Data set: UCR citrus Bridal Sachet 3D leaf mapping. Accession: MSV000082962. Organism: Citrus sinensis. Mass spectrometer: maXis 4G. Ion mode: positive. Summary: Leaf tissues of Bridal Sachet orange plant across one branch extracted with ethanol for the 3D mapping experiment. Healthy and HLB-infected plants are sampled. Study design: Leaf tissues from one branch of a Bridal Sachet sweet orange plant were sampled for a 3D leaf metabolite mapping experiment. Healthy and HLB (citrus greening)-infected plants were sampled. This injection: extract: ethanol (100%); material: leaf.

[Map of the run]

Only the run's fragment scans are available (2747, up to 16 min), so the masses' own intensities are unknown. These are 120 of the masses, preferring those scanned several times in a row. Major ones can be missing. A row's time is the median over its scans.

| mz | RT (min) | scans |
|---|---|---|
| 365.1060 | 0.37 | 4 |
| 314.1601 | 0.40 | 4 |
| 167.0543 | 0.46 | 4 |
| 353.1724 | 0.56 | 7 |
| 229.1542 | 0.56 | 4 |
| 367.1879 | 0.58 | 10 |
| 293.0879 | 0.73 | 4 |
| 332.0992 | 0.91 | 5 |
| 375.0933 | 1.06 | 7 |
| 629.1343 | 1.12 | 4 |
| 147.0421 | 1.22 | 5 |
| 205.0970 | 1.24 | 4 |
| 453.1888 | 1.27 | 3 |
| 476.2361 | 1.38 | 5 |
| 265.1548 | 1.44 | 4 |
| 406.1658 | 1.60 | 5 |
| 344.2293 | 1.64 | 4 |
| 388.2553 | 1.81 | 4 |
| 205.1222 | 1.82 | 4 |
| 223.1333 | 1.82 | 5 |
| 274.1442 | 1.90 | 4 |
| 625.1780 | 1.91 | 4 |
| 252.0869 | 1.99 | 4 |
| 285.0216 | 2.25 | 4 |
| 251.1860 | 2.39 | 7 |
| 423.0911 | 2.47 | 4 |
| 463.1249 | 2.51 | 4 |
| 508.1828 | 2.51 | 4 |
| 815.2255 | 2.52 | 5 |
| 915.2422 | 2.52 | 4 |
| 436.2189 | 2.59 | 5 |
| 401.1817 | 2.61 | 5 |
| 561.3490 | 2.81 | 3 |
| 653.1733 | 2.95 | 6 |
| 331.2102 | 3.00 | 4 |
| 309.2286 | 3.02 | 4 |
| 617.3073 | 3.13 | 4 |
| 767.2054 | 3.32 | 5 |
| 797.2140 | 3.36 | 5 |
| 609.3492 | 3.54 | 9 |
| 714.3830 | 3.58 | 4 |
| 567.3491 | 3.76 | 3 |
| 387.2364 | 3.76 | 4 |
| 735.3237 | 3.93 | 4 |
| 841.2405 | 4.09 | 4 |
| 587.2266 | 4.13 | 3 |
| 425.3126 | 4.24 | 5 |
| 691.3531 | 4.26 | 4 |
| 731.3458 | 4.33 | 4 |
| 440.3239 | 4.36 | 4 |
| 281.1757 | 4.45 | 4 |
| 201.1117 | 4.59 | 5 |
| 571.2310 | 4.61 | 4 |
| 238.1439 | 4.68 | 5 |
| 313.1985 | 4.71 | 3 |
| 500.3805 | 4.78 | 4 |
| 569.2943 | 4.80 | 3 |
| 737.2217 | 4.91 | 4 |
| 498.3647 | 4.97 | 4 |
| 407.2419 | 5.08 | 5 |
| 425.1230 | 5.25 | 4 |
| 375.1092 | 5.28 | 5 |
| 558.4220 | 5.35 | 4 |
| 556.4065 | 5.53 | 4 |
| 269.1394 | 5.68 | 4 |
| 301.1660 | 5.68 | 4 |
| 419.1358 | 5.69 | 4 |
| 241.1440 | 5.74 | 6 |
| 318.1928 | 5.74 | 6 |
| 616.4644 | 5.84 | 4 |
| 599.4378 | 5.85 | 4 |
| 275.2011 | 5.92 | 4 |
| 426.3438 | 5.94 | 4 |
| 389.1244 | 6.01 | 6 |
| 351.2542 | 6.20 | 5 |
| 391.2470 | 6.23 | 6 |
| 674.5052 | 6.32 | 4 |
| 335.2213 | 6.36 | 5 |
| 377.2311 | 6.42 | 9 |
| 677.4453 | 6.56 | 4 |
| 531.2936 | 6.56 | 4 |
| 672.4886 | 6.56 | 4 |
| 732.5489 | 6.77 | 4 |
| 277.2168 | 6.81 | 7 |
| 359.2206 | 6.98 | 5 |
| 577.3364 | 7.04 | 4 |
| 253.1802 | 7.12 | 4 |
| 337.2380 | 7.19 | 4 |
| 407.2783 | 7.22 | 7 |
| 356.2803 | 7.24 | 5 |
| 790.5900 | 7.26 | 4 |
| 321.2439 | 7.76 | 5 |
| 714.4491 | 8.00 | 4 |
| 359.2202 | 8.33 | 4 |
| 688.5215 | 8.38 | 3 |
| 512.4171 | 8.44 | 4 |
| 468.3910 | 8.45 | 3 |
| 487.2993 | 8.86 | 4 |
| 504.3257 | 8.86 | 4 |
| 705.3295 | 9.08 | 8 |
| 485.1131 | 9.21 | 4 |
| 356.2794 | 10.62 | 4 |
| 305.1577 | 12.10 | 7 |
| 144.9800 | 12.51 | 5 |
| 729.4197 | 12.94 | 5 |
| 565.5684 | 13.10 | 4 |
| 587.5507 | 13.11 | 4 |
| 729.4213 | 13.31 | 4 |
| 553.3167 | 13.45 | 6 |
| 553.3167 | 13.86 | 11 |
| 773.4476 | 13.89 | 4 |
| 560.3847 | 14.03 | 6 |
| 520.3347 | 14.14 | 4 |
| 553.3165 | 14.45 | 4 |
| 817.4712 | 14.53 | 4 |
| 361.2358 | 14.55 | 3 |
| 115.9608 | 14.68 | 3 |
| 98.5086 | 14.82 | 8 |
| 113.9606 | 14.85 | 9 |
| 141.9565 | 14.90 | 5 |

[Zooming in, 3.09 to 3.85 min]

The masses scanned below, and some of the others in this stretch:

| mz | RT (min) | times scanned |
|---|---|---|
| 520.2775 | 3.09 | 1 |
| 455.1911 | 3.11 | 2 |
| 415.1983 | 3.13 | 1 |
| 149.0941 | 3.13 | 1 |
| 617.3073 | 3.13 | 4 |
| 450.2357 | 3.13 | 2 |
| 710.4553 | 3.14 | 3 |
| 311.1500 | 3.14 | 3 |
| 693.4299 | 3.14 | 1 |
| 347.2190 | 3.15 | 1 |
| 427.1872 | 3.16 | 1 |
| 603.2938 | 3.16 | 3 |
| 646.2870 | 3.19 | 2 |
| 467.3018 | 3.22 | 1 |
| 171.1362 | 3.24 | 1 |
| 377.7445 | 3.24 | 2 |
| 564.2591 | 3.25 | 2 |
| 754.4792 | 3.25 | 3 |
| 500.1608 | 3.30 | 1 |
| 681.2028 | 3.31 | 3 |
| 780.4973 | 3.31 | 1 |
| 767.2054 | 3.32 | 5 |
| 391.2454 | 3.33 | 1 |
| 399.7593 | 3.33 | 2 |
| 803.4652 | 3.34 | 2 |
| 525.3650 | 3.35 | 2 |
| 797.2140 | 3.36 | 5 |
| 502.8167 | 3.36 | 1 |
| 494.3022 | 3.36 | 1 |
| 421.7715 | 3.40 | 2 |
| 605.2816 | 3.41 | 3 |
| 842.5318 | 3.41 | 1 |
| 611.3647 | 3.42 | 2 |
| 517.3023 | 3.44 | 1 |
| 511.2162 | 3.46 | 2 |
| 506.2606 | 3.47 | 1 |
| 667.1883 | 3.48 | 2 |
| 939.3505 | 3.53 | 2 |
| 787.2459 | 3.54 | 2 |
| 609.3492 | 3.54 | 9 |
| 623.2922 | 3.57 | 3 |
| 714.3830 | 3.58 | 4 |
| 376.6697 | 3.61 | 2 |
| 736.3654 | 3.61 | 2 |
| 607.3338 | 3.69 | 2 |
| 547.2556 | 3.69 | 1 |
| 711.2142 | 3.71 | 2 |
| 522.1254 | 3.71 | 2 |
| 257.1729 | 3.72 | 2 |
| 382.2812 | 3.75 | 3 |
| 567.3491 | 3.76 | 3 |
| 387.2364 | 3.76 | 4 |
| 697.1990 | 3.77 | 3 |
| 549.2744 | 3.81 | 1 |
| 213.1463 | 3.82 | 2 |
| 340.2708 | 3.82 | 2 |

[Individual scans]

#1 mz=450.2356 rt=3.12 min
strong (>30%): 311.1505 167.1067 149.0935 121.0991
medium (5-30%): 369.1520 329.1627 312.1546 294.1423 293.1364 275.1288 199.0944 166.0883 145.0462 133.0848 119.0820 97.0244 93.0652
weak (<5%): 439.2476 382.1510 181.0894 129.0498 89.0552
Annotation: Best ion formula, uncertain: C20H36NO10+. Another ion of the same compound would help confirm this. Much of the strong signal is not assigned to this ion.

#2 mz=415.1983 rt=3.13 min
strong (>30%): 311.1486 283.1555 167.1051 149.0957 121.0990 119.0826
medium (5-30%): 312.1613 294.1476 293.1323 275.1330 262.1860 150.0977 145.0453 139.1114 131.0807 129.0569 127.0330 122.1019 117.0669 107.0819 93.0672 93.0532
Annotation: Best ion formula, uncertain: C20H31O9+. A better scan would help confirm this.

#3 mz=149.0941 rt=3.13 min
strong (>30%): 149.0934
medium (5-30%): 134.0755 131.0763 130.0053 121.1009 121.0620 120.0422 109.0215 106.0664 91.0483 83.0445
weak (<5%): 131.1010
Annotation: Mass differences fit C2H4 to 121.0620. Fragments with one fitting formula: 121.1009 C9H13+.

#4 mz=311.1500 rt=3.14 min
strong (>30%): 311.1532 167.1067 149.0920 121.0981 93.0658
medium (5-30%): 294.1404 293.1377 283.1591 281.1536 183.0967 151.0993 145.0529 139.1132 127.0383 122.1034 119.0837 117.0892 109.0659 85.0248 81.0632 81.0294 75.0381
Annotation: Best ion formula, uncertain: C16H23O6+. A better scan would help confirm this. Much of the strong signal is not assigned to this ion.

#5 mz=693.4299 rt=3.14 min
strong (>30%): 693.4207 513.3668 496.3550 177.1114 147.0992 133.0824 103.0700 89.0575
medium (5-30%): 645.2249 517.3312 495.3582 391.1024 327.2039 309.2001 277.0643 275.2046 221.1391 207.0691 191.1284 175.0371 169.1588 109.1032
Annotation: Best ion formula, uncertain: C31H65O16+. Another ion of the same compound would help confirm this. Much of the strong signal is not assigned to this ion.

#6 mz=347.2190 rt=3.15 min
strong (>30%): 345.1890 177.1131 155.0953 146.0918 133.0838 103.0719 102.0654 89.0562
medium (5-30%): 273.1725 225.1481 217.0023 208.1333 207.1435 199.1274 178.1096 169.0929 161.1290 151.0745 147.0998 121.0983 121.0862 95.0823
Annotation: Fragments with one fitting formula: 121.0862 C5H13O3+.

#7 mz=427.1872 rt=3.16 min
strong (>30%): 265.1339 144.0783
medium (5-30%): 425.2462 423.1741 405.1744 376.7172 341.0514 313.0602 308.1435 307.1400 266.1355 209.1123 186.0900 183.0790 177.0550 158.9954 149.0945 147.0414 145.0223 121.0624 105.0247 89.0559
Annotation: Best ion formula, uncertain: C23H27N2O6+.
Assigned peaks:
  149.0945 = C10H13O+
  177.0550 = C10H9O3+
  183.0790 = C13H11O+
  186.0900 = C12H12NO+
  209.1123 = C7H17N2O5+
  265.1339 = C17H17N2O+
  307.1400 = C16H21NO5+•

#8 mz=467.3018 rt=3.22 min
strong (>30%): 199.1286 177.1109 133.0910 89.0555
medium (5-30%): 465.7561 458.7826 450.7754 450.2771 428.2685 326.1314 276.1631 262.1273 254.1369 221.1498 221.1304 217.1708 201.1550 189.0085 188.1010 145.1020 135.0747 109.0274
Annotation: No confident match or formula.

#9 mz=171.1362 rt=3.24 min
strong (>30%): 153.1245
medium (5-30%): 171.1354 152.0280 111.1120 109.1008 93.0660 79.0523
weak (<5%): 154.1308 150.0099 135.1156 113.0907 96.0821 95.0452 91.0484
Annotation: Mass differences fit H2O to 153.1245. Fragments with one fitting formula: 109.1008 C8H13+.

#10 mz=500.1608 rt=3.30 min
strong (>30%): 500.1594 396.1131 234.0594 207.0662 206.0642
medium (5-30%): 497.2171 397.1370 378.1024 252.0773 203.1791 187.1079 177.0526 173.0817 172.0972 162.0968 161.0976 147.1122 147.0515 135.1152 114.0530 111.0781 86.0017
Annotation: No annotation.

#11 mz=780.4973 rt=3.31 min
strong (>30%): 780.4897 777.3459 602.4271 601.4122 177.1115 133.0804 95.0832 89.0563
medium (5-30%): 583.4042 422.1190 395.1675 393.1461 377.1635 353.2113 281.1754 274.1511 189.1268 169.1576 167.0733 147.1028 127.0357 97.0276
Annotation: Not annotated.

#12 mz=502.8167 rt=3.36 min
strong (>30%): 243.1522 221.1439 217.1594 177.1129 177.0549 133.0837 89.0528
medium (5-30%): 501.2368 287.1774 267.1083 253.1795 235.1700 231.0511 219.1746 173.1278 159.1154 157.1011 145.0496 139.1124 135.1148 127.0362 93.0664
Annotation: Fragments with one fitting formula: 157.1011 C12H13+, 139.1124 C9H15O+.

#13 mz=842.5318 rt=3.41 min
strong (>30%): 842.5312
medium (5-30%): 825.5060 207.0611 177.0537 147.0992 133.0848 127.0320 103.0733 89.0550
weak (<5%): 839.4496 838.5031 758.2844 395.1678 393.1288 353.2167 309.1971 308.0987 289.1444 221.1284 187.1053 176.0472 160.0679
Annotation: Best ion formula, uncertain: C37H80NO19+.

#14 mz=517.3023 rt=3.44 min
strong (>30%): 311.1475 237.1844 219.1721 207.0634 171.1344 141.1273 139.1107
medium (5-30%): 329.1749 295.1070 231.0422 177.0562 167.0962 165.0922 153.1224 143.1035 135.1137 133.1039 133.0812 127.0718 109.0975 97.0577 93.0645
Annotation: Fragments with one fitting formula: 141.1273 C9H17O+.

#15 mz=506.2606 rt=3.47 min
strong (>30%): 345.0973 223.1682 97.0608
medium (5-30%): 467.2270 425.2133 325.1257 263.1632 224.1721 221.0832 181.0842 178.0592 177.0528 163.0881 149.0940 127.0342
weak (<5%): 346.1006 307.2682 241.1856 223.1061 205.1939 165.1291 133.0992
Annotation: Best ion formula, uncertain: C23H40NO11+. Another ion of the same compound would help confirm this.
Assigned peaks:
  177.0528 = C10H9O3+
  181.0842 = C10H13O3+
  205.1939 = C15H25+
  223.1682 = C14H23O2+
  263.1632 = C16H23O3+
  425.2133 = C22H33O8+

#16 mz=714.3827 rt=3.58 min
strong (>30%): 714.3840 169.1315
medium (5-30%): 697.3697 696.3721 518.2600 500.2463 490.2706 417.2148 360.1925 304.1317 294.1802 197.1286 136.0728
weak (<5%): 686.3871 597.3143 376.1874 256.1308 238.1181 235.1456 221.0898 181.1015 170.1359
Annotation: Ion C35H52N7O9+, likely [M+H]+ of C35H51N7O9; structure open.
Ranked candidates for C35H51N7O9 [M+H]+:
  0.21 CC(C)C1NC(=O)C2CCCN2C(=O)C(C(C)C)NC(=O)C2CCCN2C(=O)C(C(C)O)NC(=O)CNC(=O)C(Cc2ccc(O)cc2)NC1=O (in silico)
  0.79 none of these
Assigned peaks:
  181.1015 = C14H13+
  197.1286 = C10H17N2O2+
  235.1456 = C18H19+
  238.1181 = C11H16N3O3+
  294.1802 = C15H24N3O3+
  417.2148 = C26H29N2O3+
  686.3871 = C34H52N7O8+ (CO lost)
  696.3721 = C35H50N7O8+ (H2O lost)
  714.3840 = C35H52N7O9+ precursor

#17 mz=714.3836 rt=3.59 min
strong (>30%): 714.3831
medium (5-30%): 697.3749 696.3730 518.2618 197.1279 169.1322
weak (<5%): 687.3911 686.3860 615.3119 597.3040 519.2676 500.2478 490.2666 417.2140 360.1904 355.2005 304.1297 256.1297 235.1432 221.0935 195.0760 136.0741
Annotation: Ion C35H52N7O9+, likely [M+H]+ of C35H51N7O9; structure open. Likely class: Carboxylic acids and derivatives.
Ranked candidates for C35H51N7O9 [M+H]+:
  0.21 CC(C)C1NC(=O)C2CCCN2C(=O)C(C(C)C)NC(=O)C2CCCN2C(=O)C(C(C)O)NC(=O)CNC(=O)C(Cc2ccc(O)cc2)NC1=O (in silico)
  0.79 none of these
Assigned peaks:
  169.1322 = C9H17N2O+
  195.0760 = C9H11N2O3+
  197.1279 = C10H17N2O2+
  235.1432 = C13H19N2O2+
  355.2005 = C21H27N2O3+
  615.3119 = C30H43N6O8+ (C5H9NO lost)
  686.3860 = C34H52N7O8+ (CO lost)
  696.3730 = C35H50N7O8+ (H2O lost)
  714.3831 = C35H52N7O9+ precursor

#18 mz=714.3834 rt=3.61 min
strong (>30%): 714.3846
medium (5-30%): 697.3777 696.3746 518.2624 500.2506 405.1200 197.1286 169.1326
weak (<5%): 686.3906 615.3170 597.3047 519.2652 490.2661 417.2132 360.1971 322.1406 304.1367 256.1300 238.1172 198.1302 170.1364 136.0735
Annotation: Ion C35H52N7O9+, likely [M+H]+ of C35H51N7O9; structure open.
Ranked candidates for C35H51N7O9 [M+H]+:
  0.21 CC(C)C1NC(=O)C2CCCN2C(=O)C(C(C)C)NC(=O)C2CCCN2C(=O)C(C(C)O)NC(=O)CNC(=O)C(Cc2ccc(O)cc2)NC1=O (in silico)
  0.79 none of these
Assigned peaks:
  169.1326 = C9H17N2O+
  197.1286 = C10H17N2O2+
  238.1172 = C11H16N3O3+
  500.2506 = C25H34N5O6+
  714.3846 = C35H52N7O9+ precursor

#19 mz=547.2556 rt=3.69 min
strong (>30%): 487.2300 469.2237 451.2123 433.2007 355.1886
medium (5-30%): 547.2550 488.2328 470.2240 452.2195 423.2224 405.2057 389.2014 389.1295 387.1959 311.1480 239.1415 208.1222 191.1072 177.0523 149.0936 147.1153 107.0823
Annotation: The ion is C29H39O10+.
Assigned peaks:
  147.1153 = C11H15+
  191.1072 = C12H15O2+
  239.1415 = C17H19O+
  311.1480 = C16H23O6+
  355.1886 = C22H27O4+
  387.1959 = C26H27O3+
  405.2057 = C26H29O4+
  433.2007 = C27H29O5+
  451.2123 = C27H31O6+
  452.2195 = C27H32O6+•
  469.2237 = C27H33O7+ (C2H6O3 lost)
  487.2300 = C27H35O8+ (C2H4O2 lost)
  547.2550 = C29H39O10+ precursor

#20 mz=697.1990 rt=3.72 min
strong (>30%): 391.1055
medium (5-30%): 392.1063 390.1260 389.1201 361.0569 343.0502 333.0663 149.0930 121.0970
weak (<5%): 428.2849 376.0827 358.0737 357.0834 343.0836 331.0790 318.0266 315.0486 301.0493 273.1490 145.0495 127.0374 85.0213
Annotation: Ion C31H37O18+, likely [M+H]+ of C31H36O18; structure open.
Ranked candidates for C31H36O18 [M+H]+:
  0.26 COc1cc(-c2oc3c(OC)c(O)c(OC)c(OC)c3c(=O)c2OC2OC(COC(=O)CC(C)(O)CC(=O)O)C(O)C(O)C2O)ccc1O
  0.74 none of these
Assigned peaks:
  343.0502 = C10H15O13+
  389.1201 = C20H21O8+
  391.1055 = C12H23O14+

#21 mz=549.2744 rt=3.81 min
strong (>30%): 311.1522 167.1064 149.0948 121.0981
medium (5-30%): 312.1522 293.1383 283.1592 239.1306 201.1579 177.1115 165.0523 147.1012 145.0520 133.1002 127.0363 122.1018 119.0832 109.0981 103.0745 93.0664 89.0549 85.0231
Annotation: Fragments with one fitting formula: 133.1002 C10H13+.

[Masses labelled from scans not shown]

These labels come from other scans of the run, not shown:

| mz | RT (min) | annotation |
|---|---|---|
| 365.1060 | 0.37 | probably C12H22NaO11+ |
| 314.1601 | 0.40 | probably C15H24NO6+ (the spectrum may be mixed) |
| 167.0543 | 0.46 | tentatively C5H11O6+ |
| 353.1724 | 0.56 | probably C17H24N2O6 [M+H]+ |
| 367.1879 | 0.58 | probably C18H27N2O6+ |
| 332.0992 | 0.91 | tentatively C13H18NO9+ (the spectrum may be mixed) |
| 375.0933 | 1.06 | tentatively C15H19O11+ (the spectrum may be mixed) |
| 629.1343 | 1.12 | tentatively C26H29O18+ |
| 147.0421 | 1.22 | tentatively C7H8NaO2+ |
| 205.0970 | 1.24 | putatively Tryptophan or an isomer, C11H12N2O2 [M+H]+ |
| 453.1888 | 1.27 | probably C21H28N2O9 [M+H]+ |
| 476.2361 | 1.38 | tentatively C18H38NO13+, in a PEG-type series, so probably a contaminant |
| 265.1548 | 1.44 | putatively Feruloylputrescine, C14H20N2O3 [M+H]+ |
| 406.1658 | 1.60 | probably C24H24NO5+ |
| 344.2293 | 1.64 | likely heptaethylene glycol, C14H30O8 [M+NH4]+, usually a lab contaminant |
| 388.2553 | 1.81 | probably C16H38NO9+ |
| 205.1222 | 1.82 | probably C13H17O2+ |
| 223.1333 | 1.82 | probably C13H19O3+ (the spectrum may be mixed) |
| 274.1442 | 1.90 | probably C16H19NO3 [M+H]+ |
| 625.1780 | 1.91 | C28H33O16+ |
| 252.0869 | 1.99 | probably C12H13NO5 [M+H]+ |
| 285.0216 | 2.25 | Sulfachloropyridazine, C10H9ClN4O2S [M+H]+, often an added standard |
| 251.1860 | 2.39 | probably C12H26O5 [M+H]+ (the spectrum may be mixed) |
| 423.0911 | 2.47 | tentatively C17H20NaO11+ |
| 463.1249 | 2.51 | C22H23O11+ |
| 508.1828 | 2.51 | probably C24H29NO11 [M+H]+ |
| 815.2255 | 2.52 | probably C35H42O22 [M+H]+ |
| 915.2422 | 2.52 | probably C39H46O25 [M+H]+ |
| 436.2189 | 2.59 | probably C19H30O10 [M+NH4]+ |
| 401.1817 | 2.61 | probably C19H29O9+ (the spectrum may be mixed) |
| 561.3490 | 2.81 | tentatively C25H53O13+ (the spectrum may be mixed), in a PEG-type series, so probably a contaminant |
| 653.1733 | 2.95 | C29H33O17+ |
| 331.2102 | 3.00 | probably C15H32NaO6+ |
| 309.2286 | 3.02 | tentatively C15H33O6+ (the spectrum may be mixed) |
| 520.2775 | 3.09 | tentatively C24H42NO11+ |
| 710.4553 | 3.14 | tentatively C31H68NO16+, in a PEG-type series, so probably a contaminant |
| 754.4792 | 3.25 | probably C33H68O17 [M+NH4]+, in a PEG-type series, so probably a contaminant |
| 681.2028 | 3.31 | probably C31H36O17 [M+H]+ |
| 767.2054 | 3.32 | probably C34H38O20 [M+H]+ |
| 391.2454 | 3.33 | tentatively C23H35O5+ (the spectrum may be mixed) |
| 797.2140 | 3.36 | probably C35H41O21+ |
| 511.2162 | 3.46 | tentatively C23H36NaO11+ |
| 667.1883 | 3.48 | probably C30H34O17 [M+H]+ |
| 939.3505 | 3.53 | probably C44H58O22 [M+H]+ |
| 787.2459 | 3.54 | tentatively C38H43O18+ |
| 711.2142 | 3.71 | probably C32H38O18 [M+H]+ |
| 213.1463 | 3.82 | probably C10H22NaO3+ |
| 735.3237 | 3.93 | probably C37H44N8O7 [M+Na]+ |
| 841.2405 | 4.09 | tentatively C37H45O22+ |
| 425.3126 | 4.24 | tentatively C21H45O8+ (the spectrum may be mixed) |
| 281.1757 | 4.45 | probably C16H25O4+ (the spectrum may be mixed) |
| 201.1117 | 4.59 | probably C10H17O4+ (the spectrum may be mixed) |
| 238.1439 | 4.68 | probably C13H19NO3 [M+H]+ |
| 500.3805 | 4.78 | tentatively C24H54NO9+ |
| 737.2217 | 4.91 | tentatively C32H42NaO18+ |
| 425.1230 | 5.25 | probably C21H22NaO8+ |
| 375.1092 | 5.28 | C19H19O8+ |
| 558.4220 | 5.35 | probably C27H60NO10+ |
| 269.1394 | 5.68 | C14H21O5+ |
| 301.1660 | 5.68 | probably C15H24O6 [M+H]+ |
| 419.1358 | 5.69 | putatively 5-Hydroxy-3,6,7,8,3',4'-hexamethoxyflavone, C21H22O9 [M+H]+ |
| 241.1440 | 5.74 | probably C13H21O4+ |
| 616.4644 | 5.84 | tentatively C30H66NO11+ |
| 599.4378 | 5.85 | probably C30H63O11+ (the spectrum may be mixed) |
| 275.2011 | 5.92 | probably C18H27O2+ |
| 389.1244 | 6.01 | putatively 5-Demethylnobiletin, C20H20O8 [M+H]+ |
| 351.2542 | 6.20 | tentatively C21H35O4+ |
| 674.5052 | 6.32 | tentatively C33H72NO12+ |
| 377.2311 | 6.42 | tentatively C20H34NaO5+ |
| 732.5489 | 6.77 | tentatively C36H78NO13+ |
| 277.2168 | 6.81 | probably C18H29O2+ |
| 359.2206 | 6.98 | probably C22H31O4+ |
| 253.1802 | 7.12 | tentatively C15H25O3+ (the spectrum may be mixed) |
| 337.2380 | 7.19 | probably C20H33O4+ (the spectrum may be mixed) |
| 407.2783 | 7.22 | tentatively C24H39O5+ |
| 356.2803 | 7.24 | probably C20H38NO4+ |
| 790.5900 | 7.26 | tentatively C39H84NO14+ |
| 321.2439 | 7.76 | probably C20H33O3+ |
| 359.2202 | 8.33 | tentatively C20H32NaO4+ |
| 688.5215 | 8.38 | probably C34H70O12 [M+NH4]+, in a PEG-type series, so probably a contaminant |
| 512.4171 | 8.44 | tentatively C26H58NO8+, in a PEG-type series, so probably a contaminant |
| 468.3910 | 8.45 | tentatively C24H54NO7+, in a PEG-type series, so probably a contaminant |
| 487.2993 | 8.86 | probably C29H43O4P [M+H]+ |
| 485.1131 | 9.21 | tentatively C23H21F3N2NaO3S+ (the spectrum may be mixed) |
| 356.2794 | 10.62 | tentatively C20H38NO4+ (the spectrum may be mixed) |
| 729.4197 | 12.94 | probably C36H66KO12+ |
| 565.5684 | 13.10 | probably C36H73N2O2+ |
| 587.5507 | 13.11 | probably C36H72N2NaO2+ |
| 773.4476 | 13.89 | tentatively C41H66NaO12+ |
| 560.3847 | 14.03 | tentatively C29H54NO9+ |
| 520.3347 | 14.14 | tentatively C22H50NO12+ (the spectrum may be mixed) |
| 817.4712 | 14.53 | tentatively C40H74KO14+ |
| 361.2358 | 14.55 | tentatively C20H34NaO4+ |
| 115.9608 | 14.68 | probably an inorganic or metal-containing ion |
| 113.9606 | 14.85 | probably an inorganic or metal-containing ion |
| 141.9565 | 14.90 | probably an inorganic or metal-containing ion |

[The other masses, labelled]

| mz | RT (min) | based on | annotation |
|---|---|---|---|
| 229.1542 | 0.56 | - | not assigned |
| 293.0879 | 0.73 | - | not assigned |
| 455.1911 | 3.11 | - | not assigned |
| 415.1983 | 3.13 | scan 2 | tentatively C20H31O9+ |
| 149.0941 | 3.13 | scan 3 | not assigned |
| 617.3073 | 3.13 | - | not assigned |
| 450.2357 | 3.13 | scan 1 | tentatively C20H36NO10+ (the spectrum may be mixed) |
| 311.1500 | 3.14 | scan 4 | tentatively C16H23O6+ (the spectrum may be mixed) |
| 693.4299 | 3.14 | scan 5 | tentatively C31H65O16+ (the spectrum may be mixed), in a PEG-type series, so probably a contaminant |
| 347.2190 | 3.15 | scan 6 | not assigned |
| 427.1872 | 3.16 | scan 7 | tentatively C23H27N2O6+ |
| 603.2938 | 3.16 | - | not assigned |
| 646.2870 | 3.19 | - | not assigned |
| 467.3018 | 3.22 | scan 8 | not assigned |
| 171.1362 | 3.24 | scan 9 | not assigned |
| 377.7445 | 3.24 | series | probably a PEG-type polymer or detergent, one of a series 44.026 Da apart in neutral mass |
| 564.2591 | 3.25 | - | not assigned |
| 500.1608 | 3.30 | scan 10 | not assigned |
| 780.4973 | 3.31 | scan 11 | not assigned |
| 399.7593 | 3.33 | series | probably a PEG-type polymer or detergent, one of a series 44.026 Da apart in neutral mass |
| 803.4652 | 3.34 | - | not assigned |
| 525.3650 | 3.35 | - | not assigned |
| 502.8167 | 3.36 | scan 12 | not assigned |
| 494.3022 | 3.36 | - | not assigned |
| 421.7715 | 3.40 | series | probably a PEG-type polymer or detergent, one of a series 44.026 Da apart in neutral mass |
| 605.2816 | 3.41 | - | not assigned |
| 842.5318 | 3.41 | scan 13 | tentatively C37H80NO19+ |
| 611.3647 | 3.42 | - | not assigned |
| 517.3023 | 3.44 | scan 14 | not assigned |
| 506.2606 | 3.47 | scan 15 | tentatively C23H40NO11+ |
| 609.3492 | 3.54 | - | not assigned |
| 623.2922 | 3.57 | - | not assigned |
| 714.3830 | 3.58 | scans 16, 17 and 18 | probably C35H51N7O9 [M+H]+ |
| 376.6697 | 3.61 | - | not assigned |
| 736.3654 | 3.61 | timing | probably [M+Na]+ of the molecule that gives 714.3830 (C35H51N7O9) |
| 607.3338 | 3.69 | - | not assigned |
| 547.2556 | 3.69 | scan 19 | C29H39O10+ |
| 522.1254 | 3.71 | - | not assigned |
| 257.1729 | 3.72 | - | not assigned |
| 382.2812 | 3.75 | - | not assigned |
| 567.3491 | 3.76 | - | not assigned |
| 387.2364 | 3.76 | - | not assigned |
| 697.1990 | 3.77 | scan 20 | probably C31H36O18 [M+H]+ |
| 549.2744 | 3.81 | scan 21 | not assigned |
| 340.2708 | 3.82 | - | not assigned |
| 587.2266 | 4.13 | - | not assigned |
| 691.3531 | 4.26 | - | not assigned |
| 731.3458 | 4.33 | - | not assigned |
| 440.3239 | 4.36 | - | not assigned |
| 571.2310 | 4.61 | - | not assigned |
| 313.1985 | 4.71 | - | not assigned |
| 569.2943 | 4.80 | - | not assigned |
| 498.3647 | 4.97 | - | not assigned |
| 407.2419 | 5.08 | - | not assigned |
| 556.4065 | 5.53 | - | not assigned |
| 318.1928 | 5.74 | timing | probably [M+NH4]+ of the molecule that gives 301.1660 (C15H24O6) |
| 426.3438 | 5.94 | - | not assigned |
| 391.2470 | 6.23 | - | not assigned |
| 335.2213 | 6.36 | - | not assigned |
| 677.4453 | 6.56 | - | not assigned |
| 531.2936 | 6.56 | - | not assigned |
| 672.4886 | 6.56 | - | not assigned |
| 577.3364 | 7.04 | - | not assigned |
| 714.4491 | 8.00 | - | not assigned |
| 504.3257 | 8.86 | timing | probably [M+NH4]+ of the molecule that gives 487.2993 (C29H43O4P) |
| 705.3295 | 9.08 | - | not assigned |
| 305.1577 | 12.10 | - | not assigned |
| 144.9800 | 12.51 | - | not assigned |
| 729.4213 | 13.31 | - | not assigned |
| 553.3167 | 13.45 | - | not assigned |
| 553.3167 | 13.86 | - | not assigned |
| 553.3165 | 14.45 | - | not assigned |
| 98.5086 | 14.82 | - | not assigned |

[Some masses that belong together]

- At 3.58 min, 2 masses probably come from one molecule, C35H51N7O9: 714.3830 [M+H]+ and 736.3654 [M+Na]+.
- At 5.68 min, 2 masses probably come from one molecule, C15H24O6: 301.1660 [M+H]+ and 318.1928 [M+NH4]+.
- At 8.86 min, 2 masses probably come from one molecule, C29H43O4P: 487.2993 [M+H]+ and 504.3257 [M+NH4]+.